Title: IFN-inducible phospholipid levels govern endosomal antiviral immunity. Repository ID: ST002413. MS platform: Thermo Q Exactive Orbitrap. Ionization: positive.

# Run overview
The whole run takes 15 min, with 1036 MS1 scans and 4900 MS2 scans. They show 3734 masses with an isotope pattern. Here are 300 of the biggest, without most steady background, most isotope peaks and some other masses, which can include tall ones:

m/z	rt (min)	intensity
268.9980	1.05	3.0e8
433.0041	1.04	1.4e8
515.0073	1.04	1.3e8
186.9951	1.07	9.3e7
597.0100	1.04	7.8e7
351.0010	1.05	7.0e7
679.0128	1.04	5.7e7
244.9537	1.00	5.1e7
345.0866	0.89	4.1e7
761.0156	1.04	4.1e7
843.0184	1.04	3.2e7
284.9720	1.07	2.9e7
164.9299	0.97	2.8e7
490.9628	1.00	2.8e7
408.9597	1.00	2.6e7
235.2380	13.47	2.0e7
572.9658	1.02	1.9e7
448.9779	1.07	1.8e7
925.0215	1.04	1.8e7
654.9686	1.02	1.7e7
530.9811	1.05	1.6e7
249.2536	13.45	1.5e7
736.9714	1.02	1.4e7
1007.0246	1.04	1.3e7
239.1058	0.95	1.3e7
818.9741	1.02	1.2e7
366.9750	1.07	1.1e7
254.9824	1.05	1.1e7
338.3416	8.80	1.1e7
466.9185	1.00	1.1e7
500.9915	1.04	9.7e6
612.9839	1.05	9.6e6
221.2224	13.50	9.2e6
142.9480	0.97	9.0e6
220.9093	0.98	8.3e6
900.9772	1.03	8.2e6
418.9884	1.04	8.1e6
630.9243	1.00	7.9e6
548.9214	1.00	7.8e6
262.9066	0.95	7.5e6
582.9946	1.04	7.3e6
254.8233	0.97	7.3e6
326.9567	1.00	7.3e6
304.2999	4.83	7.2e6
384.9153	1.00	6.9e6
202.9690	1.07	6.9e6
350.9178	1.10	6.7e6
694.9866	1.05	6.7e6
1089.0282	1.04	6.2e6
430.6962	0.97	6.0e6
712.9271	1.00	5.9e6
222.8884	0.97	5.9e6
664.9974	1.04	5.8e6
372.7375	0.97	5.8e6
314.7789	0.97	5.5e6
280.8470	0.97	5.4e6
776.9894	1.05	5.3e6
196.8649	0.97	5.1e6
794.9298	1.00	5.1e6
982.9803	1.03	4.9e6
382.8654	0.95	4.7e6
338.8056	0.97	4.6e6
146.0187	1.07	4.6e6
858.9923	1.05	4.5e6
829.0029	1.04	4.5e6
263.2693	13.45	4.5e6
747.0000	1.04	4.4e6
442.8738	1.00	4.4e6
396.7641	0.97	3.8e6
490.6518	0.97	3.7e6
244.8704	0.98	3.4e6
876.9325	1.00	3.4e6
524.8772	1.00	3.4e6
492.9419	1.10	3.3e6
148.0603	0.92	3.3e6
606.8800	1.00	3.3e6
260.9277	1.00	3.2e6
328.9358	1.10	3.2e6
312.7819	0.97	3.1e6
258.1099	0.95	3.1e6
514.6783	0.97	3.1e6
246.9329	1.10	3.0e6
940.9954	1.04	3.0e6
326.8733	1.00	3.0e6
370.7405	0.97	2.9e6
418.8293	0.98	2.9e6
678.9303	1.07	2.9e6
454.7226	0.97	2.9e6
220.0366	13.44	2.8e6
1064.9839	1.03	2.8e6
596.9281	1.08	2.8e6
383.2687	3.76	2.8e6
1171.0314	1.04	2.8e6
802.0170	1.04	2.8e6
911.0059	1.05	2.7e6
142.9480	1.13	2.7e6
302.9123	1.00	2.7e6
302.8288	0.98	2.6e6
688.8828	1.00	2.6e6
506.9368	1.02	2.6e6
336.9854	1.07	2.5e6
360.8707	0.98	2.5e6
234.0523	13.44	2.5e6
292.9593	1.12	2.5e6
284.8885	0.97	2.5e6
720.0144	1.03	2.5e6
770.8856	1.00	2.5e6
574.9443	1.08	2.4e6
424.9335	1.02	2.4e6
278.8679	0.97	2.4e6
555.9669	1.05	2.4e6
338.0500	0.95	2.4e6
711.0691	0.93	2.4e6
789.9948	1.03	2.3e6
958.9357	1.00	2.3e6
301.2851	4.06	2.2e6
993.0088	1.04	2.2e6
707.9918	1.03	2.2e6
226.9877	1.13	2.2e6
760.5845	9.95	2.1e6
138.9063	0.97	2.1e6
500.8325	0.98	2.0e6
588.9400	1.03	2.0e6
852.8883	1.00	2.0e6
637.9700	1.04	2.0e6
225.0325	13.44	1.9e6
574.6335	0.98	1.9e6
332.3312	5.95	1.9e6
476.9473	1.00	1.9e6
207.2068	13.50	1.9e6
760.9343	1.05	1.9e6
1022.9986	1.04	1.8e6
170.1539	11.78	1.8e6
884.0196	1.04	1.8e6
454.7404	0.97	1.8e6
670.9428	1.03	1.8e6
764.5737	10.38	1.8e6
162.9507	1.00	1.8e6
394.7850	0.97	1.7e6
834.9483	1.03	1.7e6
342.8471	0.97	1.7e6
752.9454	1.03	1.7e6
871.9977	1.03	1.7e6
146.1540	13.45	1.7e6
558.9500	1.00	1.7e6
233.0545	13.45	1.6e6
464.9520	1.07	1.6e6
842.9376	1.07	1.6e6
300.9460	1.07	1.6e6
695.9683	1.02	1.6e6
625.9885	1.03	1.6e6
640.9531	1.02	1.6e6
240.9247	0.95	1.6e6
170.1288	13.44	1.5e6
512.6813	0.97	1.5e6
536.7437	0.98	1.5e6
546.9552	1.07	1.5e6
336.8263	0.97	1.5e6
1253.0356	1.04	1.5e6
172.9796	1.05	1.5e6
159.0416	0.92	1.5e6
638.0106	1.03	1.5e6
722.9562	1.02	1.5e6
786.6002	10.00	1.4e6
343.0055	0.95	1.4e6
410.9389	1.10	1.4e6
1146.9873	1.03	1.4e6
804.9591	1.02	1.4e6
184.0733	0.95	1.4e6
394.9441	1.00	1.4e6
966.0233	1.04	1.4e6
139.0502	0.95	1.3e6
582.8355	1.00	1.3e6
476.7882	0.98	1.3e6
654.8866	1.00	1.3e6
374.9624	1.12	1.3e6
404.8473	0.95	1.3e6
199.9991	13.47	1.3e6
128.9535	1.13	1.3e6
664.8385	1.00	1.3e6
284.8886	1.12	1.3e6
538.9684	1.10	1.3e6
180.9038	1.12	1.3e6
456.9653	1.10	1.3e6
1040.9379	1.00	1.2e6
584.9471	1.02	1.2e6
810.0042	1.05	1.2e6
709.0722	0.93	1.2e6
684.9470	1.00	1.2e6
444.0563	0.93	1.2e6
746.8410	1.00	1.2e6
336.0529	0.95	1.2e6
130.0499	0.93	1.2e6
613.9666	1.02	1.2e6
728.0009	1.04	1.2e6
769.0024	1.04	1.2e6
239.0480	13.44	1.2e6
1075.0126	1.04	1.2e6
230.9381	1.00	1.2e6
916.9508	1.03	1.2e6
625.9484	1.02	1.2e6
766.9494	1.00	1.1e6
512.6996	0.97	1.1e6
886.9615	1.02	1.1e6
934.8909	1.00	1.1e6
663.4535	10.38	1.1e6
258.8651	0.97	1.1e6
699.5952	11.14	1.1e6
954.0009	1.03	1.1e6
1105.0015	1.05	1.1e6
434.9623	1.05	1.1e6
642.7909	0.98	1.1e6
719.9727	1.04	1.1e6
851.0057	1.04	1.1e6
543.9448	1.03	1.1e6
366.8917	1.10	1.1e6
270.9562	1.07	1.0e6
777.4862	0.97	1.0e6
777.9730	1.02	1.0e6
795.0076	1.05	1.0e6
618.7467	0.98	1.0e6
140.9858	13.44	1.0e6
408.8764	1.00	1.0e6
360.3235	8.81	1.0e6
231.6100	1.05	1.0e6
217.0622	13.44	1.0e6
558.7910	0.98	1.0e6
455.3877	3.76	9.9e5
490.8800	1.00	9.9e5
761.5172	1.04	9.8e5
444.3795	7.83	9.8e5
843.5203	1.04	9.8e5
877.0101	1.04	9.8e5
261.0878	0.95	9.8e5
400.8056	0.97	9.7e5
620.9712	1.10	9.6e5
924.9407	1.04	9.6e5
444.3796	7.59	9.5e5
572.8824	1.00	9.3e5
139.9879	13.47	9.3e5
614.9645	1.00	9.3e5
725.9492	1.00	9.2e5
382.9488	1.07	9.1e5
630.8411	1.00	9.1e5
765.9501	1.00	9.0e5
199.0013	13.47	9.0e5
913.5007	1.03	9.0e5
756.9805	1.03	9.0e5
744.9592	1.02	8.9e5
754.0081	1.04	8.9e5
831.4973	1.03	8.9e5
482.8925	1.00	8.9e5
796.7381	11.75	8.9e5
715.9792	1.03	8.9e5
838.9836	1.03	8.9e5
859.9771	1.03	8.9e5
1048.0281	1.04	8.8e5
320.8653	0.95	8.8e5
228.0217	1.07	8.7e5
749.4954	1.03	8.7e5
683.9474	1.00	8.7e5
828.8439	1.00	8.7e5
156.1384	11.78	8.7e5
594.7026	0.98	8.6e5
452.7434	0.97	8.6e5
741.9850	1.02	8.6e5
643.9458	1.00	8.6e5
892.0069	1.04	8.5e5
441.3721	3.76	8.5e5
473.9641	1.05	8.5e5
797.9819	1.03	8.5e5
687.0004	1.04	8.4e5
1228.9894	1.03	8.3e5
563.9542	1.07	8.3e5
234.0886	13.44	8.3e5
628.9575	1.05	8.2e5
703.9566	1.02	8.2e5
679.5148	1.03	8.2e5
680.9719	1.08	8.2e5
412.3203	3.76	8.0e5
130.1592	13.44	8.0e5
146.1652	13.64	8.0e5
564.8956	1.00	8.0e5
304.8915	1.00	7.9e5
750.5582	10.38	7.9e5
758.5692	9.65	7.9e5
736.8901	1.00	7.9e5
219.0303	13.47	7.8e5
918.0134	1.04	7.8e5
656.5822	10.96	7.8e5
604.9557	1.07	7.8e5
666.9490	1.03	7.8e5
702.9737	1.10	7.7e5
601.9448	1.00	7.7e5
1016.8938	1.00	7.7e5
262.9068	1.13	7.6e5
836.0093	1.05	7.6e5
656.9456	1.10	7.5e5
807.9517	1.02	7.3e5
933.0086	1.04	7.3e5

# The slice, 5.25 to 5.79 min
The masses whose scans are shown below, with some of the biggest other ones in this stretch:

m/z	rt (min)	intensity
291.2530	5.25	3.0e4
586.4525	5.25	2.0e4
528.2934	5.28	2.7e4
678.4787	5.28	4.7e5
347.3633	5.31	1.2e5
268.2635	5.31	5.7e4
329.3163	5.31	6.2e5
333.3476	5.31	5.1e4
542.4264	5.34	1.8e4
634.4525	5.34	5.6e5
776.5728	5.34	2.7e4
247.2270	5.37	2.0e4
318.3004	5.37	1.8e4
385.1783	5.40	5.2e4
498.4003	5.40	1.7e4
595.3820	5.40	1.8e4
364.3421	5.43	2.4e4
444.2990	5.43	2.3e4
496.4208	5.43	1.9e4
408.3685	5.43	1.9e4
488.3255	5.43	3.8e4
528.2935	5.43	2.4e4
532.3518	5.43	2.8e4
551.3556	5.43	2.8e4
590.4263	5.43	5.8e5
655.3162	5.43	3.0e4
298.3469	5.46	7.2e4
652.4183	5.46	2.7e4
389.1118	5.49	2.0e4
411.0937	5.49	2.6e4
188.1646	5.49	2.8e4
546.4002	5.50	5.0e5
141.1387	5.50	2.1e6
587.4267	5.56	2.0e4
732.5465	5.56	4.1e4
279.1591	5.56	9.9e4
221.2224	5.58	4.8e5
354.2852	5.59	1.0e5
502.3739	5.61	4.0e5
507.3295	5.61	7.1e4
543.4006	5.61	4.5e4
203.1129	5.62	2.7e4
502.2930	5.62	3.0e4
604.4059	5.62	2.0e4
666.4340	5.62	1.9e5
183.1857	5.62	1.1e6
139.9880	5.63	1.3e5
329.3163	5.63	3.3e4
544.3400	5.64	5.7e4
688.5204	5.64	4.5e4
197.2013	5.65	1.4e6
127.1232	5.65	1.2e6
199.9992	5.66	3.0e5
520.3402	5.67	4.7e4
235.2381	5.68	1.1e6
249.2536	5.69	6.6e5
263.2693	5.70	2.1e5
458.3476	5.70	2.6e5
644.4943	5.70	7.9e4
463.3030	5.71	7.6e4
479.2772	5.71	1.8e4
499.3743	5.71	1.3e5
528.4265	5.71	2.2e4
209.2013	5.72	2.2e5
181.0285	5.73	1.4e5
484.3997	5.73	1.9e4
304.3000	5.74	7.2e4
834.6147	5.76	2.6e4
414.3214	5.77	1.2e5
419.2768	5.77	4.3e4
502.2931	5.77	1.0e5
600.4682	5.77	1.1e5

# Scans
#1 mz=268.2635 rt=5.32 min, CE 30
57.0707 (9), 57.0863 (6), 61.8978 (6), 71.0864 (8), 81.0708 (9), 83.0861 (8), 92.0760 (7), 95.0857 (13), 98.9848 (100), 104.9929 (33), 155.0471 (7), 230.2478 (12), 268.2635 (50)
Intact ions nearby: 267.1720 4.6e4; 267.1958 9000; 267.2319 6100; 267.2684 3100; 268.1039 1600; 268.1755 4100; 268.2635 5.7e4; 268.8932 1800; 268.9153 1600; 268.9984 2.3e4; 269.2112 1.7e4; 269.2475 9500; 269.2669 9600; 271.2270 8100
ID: Ion formula C17H34NO+; adduct and structure open. May be an in-source fragment. Some main peaks are unassigned, so the spectrum may be mixed.

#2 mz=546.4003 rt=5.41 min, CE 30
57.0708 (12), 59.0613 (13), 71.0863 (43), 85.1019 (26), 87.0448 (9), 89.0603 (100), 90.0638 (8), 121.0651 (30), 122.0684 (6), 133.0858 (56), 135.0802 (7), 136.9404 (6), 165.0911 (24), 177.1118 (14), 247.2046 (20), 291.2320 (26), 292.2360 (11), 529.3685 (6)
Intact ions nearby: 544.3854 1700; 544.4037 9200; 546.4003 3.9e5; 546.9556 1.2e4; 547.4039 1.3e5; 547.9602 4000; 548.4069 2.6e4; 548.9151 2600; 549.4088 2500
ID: Tentatively CCCCCCCCCc1ccc(OCCOCCOCCOCCOCCOCCOCCO)cc1 or a related isomer (C29H52O8, [M+NH4]+). Estimated probability 0.52. Class: Benzene and substituted derivatives.
Fragment ions:
- 165.0911 = C10H13O2+
- 135.0802 = C9H11O+
- 121.0651 = C8H9O+
- 87.0448 = C4H7O2+
- 85.1019 = C6H13+
- 71.0863 = C5H11+
- 57.0708 = C4H9+
Candidates for C29H52O8 [M+NH4]+, with the chance of each:
- CCCCCCCCCc1ccc(OCCOCCOCCOCCOCCOCCOCCO)cc1, p=0.21
- CCCCCCC(C)(C)c1ccc(OCCOCCOCCOCCOCCOCCOCCO)cc1, p=0.18
- none of these, p=0.61

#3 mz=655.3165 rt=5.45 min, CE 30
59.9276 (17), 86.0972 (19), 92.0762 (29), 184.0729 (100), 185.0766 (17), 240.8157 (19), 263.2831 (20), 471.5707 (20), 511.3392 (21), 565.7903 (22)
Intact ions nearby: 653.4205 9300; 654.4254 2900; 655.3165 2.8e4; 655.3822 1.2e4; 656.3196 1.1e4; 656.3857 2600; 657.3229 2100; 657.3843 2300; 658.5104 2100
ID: Formula candidates: C40H45F2N2O2S+ 0.50; C37H46F3N2O3S+ 0.50. Small ions: 86.0972 C5H12N+.

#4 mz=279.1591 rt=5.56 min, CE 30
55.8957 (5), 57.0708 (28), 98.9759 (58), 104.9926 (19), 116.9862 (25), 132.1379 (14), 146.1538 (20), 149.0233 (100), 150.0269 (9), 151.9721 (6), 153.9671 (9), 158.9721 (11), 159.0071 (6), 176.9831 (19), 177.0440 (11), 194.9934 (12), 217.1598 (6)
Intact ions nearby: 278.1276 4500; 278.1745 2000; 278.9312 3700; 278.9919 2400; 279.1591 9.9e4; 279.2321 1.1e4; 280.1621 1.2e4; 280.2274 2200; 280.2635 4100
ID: Ion formula C16H23O4+; adduct and structure open. A better scan would help confirm this. Some main peaks are unassigned, so the spectrum may be mixed.

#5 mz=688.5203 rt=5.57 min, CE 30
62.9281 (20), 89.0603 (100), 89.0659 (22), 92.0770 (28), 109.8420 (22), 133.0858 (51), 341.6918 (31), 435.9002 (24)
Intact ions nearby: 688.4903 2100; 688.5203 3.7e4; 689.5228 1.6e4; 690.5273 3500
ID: Tentatively CCCCCCCCCCCCOCCOCCOCCOCCOCCOCCOCCOCCOCCOCCOCCO or a related isomer (C34H70O12, [M+NH4]+). A better scan would help confirm this. Estimated probability 0.50.
Fragment ions:
- 133.0858 = C6H13O3+
- 89.0603 = C4H9O2+
Candidates for C34H70O12 [M+NH4]+, with the chance of each:
- CCCCCCCCCCCCOCCOCCOCCOCCOCCOCCOCCOCCOCCOCCOCCO, p=0.27
- CCCCCCCOCCOCCOCCOCCOCCOCCOCCOCCOCCOCCOCCOCCCCC, p=0.03
- CCCCCCCCCOCCOCCOCCOCCOCCOCCOCCOCCOCCOCCOCCOCCC, p=0.03
- CCCCCCOCCOCCOCCOCCOCCOCCOCCOCCOCCOCCOCCOCCCCCC, p=0.03
- none of these, p=0.64

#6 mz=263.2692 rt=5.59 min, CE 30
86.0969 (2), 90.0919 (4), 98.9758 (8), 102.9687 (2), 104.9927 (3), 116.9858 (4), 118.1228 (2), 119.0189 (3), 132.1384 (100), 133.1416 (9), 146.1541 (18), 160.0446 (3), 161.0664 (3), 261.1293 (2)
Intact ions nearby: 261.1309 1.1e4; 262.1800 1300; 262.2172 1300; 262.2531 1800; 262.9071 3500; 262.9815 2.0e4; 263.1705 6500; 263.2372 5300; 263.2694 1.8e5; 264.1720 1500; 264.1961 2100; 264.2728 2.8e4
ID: Ion C14H35N2O2+, likely [2M+H]+ of C7H17NO; structure open. Estimated probability 0.74. Class: Organonitrogen compounds. Another ion of the same compound would help confirm this.
Fragment ions:
- 146.1541 = C8H20NO+
- 132.1384 = C7H18NO+
- 90.0919 = C4H12NO+

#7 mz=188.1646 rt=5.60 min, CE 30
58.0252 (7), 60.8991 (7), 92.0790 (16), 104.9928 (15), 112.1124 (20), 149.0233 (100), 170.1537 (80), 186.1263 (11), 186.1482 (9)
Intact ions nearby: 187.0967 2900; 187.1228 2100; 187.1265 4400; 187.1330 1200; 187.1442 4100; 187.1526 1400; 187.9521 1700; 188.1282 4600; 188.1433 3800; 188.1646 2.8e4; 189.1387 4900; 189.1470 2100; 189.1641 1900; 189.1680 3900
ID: Ion formula C10H22NO2+; adduct and structure open. A better scan would help confirm this. Some main peaks are unassigned, so the spectrum may be mixed.

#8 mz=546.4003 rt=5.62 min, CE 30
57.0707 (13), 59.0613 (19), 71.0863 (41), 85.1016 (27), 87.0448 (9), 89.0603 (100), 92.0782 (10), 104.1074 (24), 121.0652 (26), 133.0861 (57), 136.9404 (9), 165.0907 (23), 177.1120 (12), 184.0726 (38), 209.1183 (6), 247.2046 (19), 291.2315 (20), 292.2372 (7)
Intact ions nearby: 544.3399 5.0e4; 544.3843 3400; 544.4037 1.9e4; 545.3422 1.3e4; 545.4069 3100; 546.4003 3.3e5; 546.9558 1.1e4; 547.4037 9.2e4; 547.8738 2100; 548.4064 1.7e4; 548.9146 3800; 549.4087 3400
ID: Small ions: 133.0861 C6H13O3+, 121.0652 C8H9O+, 104.1074 C5H14NO+, 89.0603 C4H9O2+, 87.0448 C4H7O2+, 85.1016 C6H13+.

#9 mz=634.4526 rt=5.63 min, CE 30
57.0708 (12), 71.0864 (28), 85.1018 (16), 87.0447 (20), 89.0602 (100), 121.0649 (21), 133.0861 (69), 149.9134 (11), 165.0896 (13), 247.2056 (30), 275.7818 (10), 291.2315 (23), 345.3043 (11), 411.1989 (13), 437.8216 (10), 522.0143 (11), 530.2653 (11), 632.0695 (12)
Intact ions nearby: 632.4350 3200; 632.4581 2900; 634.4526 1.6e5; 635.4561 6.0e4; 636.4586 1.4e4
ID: [M+NH4]+ of C33H60O10; best candidate, uncertain: Nonoxynol-9, CCCCCCCCCc1ccc(OCCOCCOCCOCCOCCOCCOCCOCCOCCO)cc1. Estimated probability 0.50.
Fragment ions:
- 345.3043 = C23H39NO+•
- 133.0861 = C6H13O3+
- 121.0649 = C8H9O+
- 89.0602 = C4H9O2+
- 87.0447 = C4H7O2+
- 85.1018 = C6H13+
- 71.0864 = C5H11+
- 57.0708 = C4H9+
Candidates for C33H60O10 [M+NH4]+, with the chance of each:
- Nonoxynol-9, CCCCCCCCCc1ccc(OCCOCCOCCOCCOCCOCCOCCOCCOCCO)cc1, p=0.50
- CCCCCCC(C)(C)c1ccc(OCCOCCOCCOCCOCCOCCOCCOCCOCCO)cc1, p=0.08
- CCC(C)CC(C)(CC)c1ccc(OCCOCCOCCOCCOCCOCCOCCOCCOCCO)cc1, p=0.06
- CCC(C)CCC(CC)c1ccc(OCCOCCOCCOCCOCCOCCOCCOCCOCCO)cc1, p=0.06
- none of these, p=0.30

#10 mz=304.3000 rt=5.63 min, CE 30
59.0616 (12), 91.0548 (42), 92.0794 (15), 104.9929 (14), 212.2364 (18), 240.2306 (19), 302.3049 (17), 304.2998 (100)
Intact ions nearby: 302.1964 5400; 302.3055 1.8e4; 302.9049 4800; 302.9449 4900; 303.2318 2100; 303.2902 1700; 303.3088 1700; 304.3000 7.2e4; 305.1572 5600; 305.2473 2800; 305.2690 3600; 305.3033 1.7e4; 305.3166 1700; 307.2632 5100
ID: Best ion formula, uncertain: C21H38N+.

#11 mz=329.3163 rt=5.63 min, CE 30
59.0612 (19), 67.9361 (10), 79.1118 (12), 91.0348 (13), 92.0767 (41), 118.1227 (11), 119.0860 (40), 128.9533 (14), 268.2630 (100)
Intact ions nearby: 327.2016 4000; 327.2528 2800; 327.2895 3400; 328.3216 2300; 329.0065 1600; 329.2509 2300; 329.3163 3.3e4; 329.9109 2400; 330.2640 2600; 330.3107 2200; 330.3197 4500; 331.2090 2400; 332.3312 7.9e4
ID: Best ion formula, uncertain: C19H41N2O2+. A better scan would help confirm this.

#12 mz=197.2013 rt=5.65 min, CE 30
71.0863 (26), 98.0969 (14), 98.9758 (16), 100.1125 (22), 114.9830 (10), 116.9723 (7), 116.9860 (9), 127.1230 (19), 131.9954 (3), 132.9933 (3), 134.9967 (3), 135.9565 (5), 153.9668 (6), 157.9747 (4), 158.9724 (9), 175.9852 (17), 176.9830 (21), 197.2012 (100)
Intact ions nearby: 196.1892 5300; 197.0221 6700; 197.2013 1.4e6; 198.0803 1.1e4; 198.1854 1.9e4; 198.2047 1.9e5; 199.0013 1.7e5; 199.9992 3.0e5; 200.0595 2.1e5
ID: Best ion formula, uncertain: C12H25N2+. This spectrum alone may not be enough to confirm it.

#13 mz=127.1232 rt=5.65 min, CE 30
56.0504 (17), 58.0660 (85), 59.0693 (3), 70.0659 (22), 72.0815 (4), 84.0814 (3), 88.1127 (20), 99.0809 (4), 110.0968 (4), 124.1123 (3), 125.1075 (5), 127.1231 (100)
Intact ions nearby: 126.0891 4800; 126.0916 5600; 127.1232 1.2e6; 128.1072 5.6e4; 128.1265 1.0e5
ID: Ion C7H15N2+, likely [M+H]+ of C7H14N2; structure open. Estimated probability 0.71.
Fragment ions:
- 127.1231 = C7H15N2+ precursor
- 110.0968 = C7H12N+ (loss of NH3)
- 88.1127 = C5H14N+ (loss of C2HN)
- 72.0815 = C4H10N+ (loss of C3H5N)
- 70.0659 = C4H8N+ (loss of C3H7N)
- 58.0660 = C3H8N+ (loss of C4H7N)
- 56.0504 = C3H6N+ (loss of C4H9N)

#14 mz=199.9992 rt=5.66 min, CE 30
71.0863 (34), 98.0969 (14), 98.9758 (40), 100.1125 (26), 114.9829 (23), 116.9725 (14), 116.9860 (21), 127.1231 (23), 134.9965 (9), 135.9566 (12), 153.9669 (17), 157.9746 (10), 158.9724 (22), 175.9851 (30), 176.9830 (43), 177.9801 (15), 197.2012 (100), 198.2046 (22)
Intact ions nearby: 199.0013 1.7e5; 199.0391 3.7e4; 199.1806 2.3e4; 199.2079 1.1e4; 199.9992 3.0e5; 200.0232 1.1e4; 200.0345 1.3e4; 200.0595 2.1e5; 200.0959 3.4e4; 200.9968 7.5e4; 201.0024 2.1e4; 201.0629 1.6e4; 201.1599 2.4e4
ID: Unassigned. The spectrum may be mixed.

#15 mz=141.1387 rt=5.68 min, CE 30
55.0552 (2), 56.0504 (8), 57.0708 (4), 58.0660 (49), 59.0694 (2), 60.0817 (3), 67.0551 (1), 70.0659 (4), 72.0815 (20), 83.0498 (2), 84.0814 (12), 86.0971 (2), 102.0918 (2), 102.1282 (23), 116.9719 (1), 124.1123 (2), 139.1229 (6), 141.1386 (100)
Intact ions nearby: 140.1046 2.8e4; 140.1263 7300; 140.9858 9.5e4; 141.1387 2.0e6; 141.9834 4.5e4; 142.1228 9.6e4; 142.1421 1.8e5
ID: Ion C8H17N2+, likely [M+H]+ of C8H16N2; structure open. Estimated probability 0.72.
Fragment ions:
- 141.1386 = C8H17N2+ precursor
- 102.1282 = C6H16N+ (loss of C2HN)
- 86.0971 = C5H12N+ (loss of C3H5N)
- 84.0814 = C5H10N+ (loss of C3H7N)
- 72.0815 = C4H10N+ (loss of C4H7N)
- 70.0659 = C4H8N+ (loss of C4H9N)
- 60.0817 = C3H10N+ (loss of C5H7N)
- 58.0660 = C3H8N+ (loss of C5H9N)
- 57.0708 = C4H9+ (loss of C4H8N2)
- 56.0504 = C3H6N+ (loss of C5H11N)

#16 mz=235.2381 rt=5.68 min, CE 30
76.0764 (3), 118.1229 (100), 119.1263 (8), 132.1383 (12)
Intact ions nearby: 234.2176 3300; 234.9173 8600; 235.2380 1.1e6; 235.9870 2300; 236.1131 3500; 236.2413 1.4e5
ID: Best ion formula, uncertain: C12H31N2O2+. This spectrum alone may not be enough to confirm it. Estimated probability 0.67.
Fragment ions:
- 132.1383 = C7H18NO+
- 118.1229 = C6H16NO+

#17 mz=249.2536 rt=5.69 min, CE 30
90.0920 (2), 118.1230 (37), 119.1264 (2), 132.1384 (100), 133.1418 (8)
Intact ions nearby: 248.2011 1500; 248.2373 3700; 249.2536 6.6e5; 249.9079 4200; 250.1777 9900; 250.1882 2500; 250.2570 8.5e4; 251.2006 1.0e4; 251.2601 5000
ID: Small ions: 132.1384 C7H18NO+, 118.1230 C6H16NO+.

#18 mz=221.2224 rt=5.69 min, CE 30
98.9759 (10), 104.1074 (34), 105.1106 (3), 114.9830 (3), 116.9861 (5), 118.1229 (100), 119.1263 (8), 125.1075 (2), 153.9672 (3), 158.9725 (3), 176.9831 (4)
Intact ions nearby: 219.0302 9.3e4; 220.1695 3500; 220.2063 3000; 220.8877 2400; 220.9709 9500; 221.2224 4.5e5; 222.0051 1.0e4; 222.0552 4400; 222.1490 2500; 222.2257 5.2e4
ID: Small ions: 118.1229 C6H16NO+, 104.1074 C5H14NO+.

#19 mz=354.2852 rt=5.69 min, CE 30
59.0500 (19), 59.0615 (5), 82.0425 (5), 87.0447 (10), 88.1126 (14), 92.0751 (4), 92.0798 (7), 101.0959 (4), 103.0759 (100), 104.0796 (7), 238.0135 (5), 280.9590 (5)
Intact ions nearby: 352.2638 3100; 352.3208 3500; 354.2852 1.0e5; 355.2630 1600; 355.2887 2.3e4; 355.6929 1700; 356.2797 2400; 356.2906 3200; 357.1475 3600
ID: Ion C17H40NO6+, likely [M+NH4]+ of C17H36O6; structure open. Estimated probability 0.88. Class: Organooxygen compounds. A better scan would help confirm this.
Fragment ions:
- 103.0759 = C5H11O2+
- 101.0959 = C6H13O+
- 87.0447 = C4H7O2+
- 59.0500 = C3H7O+
Candidates for C17H36O6 [M+NH4]+, with the chance of each:
- CCCCOCCOCCOCOCCOCCOCCCC, p=0.38
- none of these, p=0.62

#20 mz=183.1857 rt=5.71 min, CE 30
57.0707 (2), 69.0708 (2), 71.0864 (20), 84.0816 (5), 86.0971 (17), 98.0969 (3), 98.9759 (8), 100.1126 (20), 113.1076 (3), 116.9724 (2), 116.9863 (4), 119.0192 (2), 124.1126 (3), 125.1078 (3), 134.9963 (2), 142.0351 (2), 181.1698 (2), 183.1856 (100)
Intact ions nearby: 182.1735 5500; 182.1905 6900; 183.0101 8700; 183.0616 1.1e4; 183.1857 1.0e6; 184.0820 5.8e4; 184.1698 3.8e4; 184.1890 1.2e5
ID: Ion C11H23N2+, likely [M+H]+ of C11H22N2; structure open. Estimated probability 0.82.
Fragment ions:
- 183.1856 = C11H23N2+ precursor
- 125.1078 = C7H13N2+ (loss of C4H10)
- 124.1126 = C8H14N+ (loss of C3H9N)
- 113.1076 = C6H13N2+ (loss of C5H10)
- 100.1126 = C6H14N+ (loss of C5H9N)
- 98.0969 = C6H12N+ (loss of C5H11N)
- 86.0971 = C5H12N+ (loss of C6H11N)
- 84.0816 = C5H10N+ (loss of C6H13N)
- 71.0864 = C5H11+
- 69.0708 = C5H9+
- 57.0707 = C4H9+

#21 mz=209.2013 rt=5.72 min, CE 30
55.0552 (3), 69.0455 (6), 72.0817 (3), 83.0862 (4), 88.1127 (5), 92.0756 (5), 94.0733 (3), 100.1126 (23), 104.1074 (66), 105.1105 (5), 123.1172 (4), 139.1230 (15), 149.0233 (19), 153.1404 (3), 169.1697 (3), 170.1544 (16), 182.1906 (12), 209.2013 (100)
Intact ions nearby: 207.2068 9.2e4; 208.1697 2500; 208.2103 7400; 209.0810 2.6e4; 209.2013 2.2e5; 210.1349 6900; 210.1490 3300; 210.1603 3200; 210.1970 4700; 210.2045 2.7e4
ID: Best ion formula, uncertain: C13H25N2+. This spectrum alone may not be enough to confirm it.

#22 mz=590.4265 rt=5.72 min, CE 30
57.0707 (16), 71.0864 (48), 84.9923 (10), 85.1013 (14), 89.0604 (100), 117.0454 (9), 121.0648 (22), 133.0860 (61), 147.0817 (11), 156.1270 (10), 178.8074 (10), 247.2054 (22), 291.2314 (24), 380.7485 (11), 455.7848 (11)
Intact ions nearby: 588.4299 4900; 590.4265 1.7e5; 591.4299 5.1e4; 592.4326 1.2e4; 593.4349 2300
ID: Tentatively CCCCCCCCCc1ccc(OCCOCCOCCOCCOCCOCCOCCOCCO)cc1 or a related isomer (C31H56O9, [M+NH4]+). Estimated probability 0.52. Class: Phenol ethers.
Fragment ions:
- 147.0817 = C10H11O+
- 121.0648 = C8H9O+
- 85.1013 = C6H13+
- 84.9923 = C3HO3+
- 71.0864 = C5H11+
- 57.0707 = C4H9+
Candidates for C31H56O9 [M+NH4]+, with the chance of each:
- CCCCCCCCCc1ccc(OCCOCCOCCOCCOCCOCCOCCOCCO)cc1, p=0.42
- CCCCCCC(C)(C)c1ccc(OCCOCCOCCOCCOCCOCCOCCOCCO)cc1, p=0.07
- CCC(C)CCC(CC)c1ccc(OCCOCCOCCOCCOCCOCCOCCOCCO)cc1, p=0.03
- none of these, p=0.48

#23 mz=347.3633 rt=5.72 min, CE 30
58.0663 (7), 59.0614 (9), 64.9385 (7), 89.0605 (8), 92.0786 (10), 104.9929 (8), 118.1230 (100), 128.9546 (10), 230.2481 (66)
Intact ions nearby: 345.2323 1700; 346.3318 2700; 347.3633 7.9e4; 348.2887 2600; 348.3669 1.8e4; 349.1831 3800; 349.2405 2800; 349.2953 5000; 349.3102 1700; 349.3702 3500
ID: Small ions: 118.1230 C6H16NO+, 89.0605 C4H9O2+.

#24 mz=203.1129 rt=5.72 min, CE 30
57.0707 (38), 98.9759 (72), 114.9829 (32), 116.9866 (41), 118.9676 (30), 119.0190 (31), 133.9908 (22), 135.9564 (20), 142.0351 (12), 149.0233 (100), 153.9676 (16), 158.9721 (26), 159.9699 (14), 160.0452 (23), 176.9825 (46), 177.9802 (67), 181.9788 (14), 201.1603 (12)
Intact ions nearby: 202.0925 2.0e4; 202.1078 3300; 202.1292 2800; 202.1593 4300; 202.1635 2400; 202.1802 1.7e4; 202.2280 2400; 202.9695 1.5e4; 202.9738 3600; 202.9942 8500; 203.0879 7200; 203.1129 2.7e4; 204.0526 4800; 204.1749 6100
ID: Not annotated. The spectrum may be mixed.

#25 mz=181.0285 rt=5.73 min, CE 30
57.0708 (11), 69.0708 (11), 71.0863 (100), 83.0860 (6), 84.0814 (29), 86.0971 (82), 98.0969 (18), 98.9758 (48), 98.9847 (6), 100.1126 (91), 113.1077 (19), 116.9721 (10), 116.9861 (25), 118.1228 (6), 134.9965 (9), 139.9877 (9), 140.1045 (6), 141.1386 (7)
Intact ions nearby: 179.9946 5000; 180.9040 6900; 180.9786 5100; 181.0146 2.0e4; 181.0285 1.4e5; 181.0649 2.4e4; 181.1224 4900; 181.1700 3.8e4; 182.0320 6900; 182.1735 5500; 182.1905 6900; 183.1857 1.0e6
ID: Not annotated.

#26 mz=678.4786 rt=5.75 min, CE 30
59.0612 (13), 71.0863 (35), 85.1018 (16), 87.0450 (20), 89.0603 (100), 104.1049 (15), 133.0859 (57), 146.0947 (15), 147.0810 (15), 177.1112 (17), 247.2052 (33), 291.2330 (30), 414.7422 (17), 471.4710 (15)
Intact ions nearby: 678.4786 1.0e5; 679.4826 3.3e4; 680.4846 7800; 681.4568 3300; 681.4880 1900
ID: Ion C35H68NO11+, likely [M+NH4]+ of C35H64O11; structure open. Estimated probability 0.95. Class: Phenol ethers.
Fragment ions:
- 291.2330 = C19H31O2+
- 147.0810 = C10H11O+
- 133.0859 = C6H13O3+
- 89.0603 = C4H9O2+
- 87.0450 = C4H7O2+
- 85.1018 = C6H13+
- 71.0863 = C5H11+
Candidates for C35H64O11 [M+NH4]+, with the chance of each:
- CCCCCCCCCc1ccc(OCCOCCOCCOCCOCCOCCOCCOCCOCCOCCO)cc1, p=0.29
- CCCCCCC(C)(C)c1ccc(OCCOCCOCCOCCOCCOCCOCCOCCOCCOCCO)cc1, p=0.14
- CC(C)C(C)CC(C)(C)c1ccc(OCCOCCOCCOCCOCCOCCOCCOCCOCCOCCO)cc1, p=0.06
- CC(C)CCCCCCc1ccc(OCCOCCOCCOCCOCCOCCOCCOCCOCCOCCO)cc1, p=0.03
- none of these, p=0.48

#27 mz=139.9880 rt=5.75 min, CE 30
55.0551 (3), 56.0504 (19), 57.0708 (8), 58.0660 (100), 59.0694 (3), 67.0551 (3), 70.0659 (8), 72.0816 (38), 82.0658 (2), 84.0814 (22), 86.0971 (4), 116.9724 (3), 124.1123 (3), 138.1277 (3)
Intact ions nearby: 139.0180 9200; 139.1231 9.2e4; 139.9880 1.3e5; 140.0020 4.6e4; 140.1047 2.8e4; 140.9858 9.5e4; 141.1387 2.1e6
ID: Unknown.

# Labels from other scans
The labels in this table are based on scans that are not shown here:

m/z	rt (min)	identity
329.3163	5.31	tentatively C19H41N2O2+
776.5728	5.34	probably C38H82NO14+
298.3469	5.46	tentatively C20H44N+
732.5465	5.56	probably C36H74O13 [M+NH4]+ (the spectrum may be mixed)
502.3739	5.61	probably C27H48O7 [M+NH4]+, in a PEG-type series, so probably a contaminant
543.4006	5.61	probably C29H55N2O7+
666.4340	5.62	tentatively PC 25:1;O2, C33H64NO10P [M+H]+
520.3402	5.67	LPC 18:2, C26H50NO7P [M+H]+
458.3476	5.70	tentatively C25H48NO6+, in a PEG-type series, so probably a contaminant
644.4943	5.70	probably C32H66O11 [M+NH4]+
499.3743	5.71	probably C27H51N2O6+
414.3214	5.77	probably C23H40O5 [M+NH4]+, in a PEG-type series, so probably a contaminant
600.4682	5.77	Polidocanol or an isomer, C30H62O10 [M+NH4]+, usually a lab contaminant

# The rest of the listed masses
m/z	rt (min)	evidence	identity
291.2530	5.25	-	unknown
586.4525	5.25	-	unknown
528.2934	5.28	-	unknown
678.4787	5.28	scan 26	probably C35H64O11 [M+NH4]+, in a PEG-type series, so probably a contaminant
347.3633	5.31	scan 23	unknown
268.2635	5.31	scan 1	probably C17H34NO+ (the spectrum may be mixed)
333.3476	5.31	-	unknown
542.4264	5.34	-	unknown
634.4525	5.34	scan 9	tentatively Nonoxynol-9, C33H60O10 [M+NH4]+, usually a lab contaminant
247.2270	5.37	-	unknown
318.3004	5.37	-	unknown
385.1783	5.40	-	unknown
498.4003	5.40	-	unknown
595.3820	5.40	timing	probably [M+Na]+ of the molecule that gives 590.4263 (tentatively CCCCCCCCCc1ccc(OCCOCCOCCOCCOCCOCCOCCOCCO)cc1 or an isomer), usually a lab contaminant
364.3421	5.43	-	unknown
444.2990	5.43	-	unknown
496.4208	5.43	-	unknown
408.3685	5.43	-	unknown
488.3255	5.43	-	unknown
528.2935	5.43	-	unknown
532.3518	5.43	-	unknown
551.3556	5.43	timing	probably [M+Na]+ of the molecule that gives 546.4002 (tentatively CCCCCCCCCc1ccc(OCCOCCOCCOCCOCCOCCOCCO)cc1 or an isomer), usually a lab contaminant
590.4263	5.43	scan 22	tentatively CCCCCCCCCc1ccc(OCCOCCOCCOCCOCCOCCOCCOCCO)cc1 or an isomer, C31H56O9 [M+NH4]+, usually a lab contaminant
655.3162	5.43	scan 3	unknown
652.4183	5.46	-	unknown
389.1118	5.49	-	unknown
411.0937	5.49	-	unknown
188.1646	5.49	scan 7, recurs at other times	probably C10H22NO2+ (the spectrum may be mixed) (perhaps background, or a peak's tail)
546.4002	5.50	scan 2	tentatively CCCCCCCCCc1ccc(OCCOCCOCCOCCOCCOCCOCCO)cc1 or an isomer, C29H52O8 [M+NH4]+, usually a lab contaminant
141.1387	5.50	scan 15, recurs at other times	probably C8H16N2 [M+H]+ (perhaps background, or a peak's tail)
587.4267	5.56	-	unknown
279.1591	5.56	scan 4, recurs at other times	probably C16H23O4+ (the spectrum may be mixed) (perhaps background, or a peak's tail)
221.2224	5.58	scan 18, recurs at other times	unknown (perhaps background, or a peak's tail)
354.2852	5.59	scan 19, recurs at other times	probably C17H36O6 [M+NH4]+ (perhaps background, or a peak's tail)
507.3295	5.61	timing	probably [M+Na]+ of the molecule that gives 502.3739 (C27H48O7), in a PEG-type series, so probably a contaminant
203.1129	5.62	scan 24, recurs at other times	unknown (perhaps background, or a peak's tail)
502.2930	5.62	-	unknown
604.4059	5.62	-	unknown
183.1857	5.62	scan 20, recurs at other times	probably C11H22N2 [M+H]+ (perhaps background, or a peak's tail)
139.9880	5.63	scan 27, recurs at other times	unknown (perhaps background, or a peak's tail)
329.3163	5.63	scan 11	tentatively C19H41N2O2+
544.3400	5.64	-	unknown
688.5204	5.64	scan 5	tentatively CCCCCCCCCCCCOCCOCCOCCOCCOCCOCCOCCOCCOCCOCCOCCO or an isomer, C34H70O12 [M+NH4]+, usually a lab contaminant
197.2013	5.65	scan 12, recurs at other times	tentatively C12H25N2+ (perhaps background, or a peak's tail)
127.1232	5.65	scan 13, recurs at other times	probably C7H14N2 [M+H]+ (perhaps background, or a peak's tail)
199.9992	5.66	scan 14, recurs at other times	unknown (perhaps background, or a peak's tail)
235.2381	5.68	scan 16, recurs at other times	tentatively C12H31N2O2+ (perhaps background, or a peak's tail)
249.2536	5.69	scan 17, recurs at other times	unknown (perhaps background, or a peak's tail)
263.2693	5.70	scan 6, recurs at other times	probably C7H17NO [2M+H]+ (perhaps background, or a peak's tail)
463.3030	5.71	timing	probably [M+Na]+ of the molecule that gives 458.3476 (tentatively C25H44O6), in a PEG-type series, so probably a contaminant
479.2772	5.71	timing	probably [M+K]+ of the molecule that gives 458.3476 (tentatively C25H44O6), in a PEG-type series, so probably a contaminant
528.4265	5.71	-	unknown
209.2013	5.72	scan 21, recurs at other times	tentatively C13H25N2+ (perhaps background, or a peak's tail)
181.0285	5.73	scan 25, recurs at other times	unknown (perhaps background, or a peak's tail)
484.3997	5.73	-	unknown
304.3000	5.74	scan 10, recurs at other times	tentatively C21H38N+ (perhaps background, or a peak's tail)
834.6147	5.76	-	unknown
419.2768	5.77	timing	probably [M+Na]+ of the molecule that gives 414.3214 (C23H40O5), in a PEG-type series, so probably a contaminant
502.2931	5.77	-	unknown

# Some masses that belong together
- At 5.43 min, 2 masses probably come from one molecule, tentatively CCCCCCCCCc1ccc(OCCOCCOCCOCCOCCOCCOCCOCCO)cc1 or an isomer (C31H56O9), usually a lab contaminant: 590.4263 [M+NH4]+ and 595.3820 [M+Na]+.
- At 5.50 min, 2 masses probably come from one molecule, tentatively CCCCCCCCCc1ccc(OCCOCCOCCOCCOCCOCCOCCO)cc1 or an isomer (C29H52O8), usually a lab contaminant: 546.4002 [M+NH4]+ and 551.3556 [M+Na]+.
- At 5.61 min, 2 masses probably come from one molecule, C27H48O7, in a PEG-type series, so probably a contaminant: 502.3739 [M+NH4]+ and 507.3295 [M+Na]+.
- At 5.70 min, 3 masses probably come from one molecule, C25H44O6, in a PEG-type series, so probably a contaminant: 458.3476 [M+NH4]+, 463.3030 [M+Na]+ and 479.2772 [M+K]+.
- At 5.77 min, 2 masses probably come from one molecule, C23H40O5, in a PEG-type series, so probably a contaminant: 414.3214 [M+NH4]+ and 419.2768 [M+Na]+.